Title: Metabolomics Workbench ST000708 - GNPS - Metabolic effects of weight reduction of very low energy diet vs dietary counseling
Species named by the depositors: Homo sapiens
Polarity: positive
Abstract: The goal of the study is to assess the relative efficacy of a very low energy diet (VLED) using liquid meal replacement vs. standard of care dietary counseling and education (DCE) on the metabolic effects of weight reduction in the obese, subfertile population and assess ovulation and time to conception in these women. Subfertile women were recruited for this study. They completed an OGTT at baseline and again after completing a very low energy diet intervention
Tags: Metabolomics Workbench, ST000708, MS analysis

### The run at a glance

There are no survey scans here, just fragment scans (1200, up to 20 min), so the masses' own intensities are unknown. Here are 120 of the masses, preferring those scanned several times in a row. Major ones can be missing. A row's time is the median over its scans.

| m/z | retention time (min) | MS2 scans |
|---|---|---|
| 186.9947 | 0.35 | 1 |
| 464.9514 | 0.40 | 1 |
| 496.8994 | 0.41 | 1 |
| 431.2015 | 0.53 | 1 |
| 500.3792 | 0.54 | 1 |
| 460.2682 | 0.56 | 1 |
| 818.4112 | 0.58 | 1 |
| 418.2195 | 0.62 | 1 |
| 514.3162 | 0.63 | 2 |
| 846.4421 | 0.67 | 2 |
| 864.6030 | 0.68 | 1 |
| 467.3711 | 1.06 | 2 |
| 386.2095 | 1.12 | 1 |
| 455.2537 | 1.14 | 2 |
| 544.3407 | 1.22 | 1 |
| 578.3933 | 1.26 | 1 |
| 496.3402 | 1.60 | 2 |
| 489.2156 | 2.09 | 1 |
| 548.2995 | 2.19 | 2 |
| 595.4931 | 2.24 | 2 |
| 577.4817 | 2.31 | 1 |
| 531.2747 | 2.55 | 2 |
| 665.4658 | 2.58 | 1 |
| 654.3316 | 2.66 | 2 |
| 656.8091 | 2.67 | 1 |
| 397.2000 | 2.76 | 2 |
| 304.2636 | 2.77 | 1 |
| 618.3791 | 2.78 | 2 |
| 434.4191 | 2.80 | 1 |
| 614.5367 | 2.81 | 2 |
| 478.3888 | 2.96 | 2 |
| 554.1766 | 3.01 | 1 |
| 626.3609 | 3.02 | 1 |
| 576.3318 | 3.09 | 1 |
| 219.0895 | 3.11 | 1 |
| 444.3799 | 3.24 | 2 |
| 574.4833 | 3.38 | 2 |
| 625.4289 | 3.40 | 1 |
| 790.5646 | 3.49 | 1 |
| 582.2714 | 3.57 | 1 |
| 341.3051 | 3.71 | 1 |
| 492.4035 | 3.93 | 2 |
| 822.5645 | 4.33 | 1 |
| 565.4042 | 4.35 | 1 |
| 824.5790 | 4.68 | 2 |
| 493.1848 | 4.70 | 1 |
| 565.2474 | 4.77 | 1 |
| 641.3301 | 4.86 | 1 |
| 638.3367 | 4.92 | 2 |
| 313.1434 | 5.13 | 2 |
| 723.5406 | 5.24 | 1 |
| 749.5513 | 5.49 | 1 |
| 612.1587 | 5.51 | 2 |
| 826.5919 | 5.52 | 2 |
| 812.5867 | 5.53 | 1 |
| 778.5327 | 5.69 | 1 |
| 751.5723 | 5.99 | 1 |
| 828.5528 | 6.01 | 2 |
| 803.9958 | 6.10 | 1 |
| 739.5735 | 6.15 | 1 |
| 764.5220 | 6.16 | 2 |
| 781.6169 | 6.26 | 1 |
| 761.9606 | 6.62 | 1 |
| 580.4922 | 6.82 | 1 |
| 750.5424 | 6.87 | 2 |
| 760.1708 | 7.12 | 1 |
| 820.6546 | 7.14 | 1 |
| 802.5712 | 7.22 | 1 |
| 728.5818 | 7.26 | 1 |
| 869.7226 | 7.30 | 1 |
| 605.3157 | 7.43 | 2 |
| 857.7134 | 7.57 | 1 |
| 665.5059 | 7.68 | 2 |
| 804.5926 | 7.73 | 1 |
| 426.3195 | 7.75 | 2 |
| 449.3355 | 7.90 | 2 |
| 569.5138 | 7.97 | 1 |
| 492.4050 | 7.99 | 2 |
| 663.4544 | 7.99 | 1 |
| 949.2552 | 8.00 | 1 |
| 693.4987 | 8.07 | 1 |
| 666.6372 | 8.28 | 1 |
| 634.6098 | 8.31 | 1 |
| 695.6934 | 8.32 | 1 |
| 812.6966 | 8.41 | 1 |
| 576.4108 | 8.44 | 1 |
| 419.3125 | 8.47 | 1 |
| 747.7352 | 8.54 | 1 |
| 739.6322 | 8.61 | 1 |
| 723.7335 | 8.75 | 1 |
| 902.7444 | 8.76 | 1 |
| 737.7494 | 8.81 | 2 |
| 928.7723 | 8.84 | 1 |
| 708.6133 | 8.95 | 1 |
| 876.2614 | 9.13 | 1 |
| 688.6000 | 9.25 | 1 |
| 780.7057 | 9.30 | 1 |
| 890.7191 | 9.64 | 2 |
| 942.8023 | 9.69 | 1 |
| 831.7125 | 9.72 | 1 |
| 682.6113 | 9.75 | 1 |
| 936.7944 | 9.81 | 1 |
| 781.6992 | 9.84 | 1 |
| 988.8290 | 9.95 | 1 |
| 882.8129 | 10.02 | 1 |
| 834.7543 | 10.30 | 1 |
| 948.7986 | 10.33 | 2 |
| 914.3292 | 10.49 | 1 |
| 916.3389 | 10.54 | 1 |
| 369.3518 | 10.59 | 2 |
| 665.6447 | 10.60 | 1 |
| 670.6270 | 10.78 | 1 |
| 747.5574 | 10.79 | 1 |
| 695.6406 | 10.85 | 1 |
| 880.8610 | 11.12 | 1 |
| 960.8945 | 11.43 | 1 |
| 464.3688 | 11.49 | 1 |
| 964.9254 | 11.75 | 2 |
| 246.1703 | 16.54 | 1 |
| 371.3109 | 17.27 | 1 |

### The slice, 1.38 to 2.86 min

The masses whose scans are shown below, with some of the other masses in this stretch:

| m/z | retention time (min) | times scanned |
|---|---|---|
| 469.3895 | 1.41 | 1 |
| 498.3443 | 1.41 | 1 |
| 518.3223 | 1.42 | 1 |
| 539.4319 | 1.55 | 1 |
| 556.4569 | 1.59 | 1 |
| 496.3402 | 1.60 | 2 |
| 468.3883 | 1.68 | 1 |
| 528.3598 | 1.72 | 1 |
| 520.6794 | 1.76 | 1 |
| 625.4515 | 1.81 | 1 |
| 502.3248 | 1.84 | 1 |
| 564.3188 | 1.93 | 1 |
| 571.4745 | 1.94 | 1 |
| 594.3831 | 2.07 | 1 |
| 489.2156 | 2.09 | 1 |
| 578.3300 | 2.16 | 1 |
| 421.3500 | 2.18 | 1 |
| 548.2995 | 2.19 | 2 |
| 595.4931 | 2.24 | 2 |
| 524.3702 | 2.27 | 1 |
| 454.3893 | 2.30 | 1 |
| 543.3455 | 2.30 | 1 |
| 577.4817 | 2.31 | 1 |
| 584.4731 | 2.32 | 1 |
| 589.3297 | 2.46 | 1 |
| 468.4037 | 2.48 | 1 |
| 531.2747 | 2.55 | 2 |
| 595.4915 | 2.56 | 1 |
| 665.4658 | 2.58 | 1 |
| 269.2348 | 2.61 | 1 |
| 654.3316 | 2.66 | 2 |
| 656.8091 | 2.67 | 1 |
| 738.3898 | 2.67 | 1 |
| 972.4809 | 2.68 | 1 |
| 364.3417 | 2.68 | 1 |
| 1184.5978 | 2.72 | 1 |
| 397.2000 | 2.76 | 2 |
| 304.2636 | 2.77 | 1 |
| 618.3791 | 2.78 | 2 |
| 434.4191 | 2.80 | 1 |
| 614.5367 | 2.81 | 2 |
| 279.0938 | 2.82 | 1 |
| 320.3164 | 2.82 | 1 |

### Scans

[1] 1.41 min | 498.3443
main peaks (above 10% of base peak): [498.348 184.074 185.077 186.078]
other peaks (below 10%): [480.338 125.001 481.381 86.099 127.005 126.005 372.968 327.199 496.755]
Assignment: Best ion formula, uncertain: C24H51NO7P+. What was isolated is the M+2 isotope of that ion. Confidence 0.63.

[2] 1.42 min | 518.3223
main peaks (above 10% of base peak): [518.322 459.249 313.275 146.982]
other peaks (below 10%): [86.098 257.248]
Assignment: Tentatively the lipid LPC 16:0 (C24H50NO7P, [M+Na]+). Confidence 0.64.
Annotated peaks: 146.982: C2H5NaO4P+; 313.275: C19H37O3+; 459.249: C21H41NaO7P+; 518.322: C24H50NNaO7P+ (precursor)

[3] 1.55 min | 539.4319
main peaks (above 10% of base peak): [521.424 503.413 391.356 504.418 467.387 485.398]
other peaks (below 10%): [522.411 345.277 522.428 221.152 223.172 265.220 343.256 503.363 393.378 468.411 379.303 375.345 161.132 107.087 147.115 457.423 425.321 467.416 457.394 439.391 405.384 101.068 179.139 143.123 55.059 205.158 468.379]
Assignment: Precursor loses H2O to 521.424, 2 H2O to 503.413. Candidate ion formulas, none certain: C33H55N4O2+ 0.16. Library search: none.

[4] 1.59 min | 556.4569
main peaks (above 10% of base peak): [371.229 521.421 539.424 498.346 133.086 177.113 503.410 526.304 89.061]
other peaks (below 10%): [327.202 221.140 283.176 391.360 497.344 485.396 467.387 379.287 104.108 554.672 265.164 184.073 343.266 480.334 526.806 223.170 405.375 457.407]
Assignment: Precursor loses H2O + NH3 to 521.421. Fragments with one fitting formula: 133.086 C6H13O3+. Possible markers: 133.086 (polyethylene glycol unit). No confident formula. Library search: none.

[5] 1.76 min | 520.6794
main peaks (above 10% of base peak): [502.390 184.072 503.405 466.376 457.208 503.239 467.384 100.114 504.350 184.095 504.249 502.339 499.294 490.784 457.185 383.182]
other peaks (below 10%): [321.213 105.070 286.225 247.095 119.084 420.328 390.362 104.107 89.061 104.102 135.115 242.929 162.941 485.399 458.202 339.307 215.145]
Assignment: Fragments with one fitting formula: 105.070 C8H9+, 104.107 C5H14NO+. No confident formula. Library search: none.

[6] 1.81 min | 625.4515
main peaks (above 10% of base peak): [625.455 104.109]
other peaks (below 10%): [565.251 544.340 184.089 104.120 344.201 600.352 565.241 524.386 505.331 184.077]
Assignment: Best ion formula, uncertain: C32H65O11+. This ion alone may not settle the call.

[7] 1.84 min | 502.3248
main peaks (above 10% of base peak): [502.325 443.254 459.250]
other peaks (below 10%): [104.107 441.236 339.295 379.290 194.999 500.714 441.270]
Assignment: Likely the lipid LPC O-16:1 (C24H50NO6P, [M+Na]+). Confidence 0.83.
Annotated peaks: 104.107: C5H14NO+; 443.254: C21H41NaO6P+; 502.325: C24H50NNaO6P+ (precursor)

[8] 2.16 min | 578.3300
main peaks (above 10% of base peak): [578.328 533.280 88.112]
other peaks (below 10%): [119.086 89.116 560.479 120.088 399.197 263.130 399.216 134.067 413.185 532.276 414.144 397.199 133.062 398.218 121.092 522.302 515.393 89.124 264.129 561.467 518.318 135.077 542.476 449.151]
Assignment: Fragments with one fitting formula: 119.086 C9H11+, 88.112 C5H14N+. No confident formula. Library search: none.

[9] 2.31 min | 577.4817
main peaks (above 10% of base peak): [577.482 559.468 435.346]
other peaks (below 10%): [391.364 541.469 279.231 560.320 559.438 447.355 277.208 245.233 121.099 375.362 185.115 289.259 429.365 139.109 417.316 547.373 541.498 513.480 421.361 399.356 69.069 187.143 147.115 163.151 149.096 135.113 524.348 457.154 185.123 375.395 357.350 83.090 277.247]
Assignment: Best ion formula, uncertain: C36H65O5+.

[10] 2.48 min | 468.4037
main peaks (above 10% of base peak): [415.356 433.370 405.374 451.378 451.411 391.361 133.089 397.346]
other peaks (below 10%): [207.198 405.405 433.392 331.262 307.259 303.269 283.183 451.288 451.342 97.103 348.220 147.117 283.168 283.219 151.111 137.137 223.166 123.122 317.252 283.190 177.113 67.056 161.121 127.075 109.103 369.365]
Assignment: Precursor loses NH3 to 451.378. Candidate ion formulas, none certain: C28H54NO4+ 0.86. Assuming C28H54NO4+: assigned ions: 451.378 C28H51O4+, 433.370 C28H49O3+, 415.356 C28H47O2+, 405.374 C27H49O2+, 397.346 C28H45O+. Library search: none.

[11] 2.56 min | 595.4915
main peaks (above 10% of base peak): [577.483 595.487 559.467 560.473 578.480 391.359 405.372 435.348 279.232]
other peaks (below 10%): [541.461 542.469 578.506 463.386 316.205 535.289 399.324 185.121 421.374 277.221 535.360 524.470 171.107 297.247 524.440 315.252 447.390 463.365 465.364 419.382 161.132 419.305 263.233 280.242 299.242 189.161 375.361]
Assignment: Best ion formula, uncertain: C36H67O6+. This ion alone may not settle the call. Confidence 0.84.
Annotated peaks: 279.232: C18H31O2+; 391.359: C26H47O2+; 405.372: C27H49O2+; 435.348: C27H47O4+; 541.461: C36H61O3+; 577.483: C36H65O5+; 595.487: C36H67O6+ (precursor)

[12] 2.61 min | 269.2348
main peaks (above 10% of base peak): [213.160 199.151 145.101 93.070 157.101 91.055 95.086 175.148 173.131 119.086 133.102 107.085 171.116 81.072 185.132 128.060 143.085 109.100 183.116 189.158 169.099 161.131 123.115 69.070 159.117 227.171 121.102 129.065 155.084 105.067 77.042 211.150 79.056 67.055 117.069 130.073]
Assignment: Fragments with one fitting formula: 69.070 C5H9+, 67.055 C5H7+. No confident formula. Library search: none.

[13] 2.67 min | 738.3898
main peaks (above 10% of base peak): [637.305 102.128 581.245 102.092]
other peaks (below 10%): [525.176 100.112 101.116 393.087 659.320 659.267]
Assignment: Fragments with one fitting formula: 102.128 C6H16N+, 102.092 C5H12NO+, 100.112 C6H14N+. Candidate ion formulas, none certain: C47H52N3O5+ 0.09. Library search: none.

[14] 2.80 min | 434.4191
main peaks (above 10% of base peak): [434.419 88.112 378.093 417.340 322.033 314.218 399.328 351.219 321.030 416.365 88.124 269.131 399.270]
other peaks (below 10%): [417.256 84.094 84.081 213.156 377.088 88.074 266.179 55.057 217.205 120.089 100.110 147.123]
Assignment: Fragments with one fitting formula: 88.112 C5H14N+, 84.081 C5H10N+. No confident formula. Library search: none.

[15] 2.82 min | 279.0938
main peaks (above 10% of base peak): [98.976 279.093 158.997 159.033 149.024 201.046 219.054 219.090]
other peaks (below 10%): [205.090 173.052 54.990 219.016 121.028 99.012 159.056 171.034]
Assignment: Ion formula C18H16OP+; adduct and structure open. Some main peaks are unassigned, so the spectrum may be mixed.

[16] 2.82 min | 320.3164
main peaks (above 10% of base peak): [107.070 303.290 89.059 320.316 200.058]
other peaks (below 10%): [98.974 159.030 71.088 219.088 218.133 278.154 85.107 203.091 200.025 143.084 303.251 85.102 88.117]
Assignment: [M+NH4]+ of C18H38O3; a weak lead is 2-(2-tetradecoxyethoxy)ethanol, CCCCCCCCCCCCCCOCCOCCO or something close to it. Confidence 0.61.
Annotated peaks: 107.070: C4H11O3+; 303.290: C18H39O3+; 320.316: C18H42NO3+ (precursor)

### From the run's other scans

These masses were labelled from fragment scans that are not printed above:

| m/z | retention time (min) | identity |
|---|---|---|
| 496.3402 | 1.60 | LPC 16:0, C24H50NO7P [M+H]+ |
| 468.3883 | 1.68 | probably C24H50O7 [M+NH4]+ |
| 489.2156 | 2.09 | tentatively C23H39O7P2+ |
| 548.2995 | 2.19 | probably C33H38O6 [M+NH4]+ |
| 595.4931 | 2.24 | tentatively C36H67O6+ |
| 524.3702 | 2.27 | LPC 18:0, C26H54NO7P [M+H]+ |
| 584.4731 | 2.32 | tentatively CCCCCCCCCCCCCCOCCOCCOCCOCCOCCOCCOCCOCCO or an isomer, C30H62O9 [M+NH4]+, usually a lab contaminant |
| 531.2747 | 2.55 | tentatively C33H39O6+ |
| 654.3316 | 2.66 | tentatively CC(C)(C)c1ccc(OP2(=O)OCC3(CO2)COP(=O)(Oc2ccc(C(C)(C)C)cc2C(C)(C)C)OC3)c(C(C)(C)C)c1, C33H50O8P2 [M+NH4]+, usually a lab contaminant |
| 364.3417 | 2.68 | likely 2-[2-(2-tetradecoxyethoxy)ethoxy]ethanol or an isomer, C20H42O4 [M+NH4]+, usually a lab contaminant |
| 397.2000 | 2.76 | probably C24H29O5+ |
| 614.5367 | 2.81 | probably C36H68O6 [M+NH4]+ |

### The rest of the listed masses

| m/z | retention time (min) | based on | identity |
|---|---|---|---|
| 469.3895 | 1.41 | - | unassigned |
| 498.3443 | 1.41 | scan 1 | perhaps an isotope peak of C24H51NO7P+ |
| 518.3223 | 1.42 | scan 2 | tentatively LPC 16:0, C24H50NO7P [M+Na]+ |
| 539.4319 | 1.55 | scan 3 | unassigned |
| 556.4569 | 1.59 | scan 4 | unassigned |
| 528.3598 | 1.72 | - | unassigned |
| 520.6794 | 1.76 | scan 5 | unassigned |
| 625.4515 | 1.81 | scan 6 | tentatively C32H65O11+ |
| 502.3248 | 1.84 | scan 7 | likely LPC O-16:1, C24H50NO6P [M+Na]+ |
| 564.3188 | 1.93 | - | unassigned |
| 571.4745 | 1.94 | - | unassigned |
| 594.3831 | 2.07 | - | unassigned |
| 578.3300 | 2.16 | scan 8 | unassigned |
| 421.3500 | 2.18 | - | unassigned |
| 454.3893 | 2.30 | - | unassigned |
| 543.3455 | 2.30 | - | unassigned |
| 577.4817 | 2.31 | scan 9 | tentatively C36H65O5+ |
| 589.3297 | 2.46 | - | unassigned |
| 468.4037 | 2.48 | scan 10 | unassigned |
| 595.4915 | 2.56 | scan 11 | tentatively C36H67O6+ |
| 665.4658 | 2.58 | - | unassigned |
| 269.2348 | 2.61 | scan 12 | unassigned |
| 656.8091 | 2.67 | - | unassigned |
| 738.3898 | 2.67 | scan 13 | unassigned |
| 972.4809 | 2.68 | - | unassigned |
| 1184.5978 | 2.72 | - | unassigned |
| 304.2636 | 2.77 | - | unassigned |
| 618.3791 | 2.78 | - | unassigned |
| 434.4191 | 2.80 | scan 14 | unassigned |
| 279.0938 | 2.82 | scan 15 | probably C18H16OP+ (the spectrum may be mixed) |
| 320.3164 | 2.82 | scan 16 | tentatively 2-(2-tetradecoxyethoxy)ethanol or an isomer, C18H38O3 [M+NH4]+, usually a lab contaminant |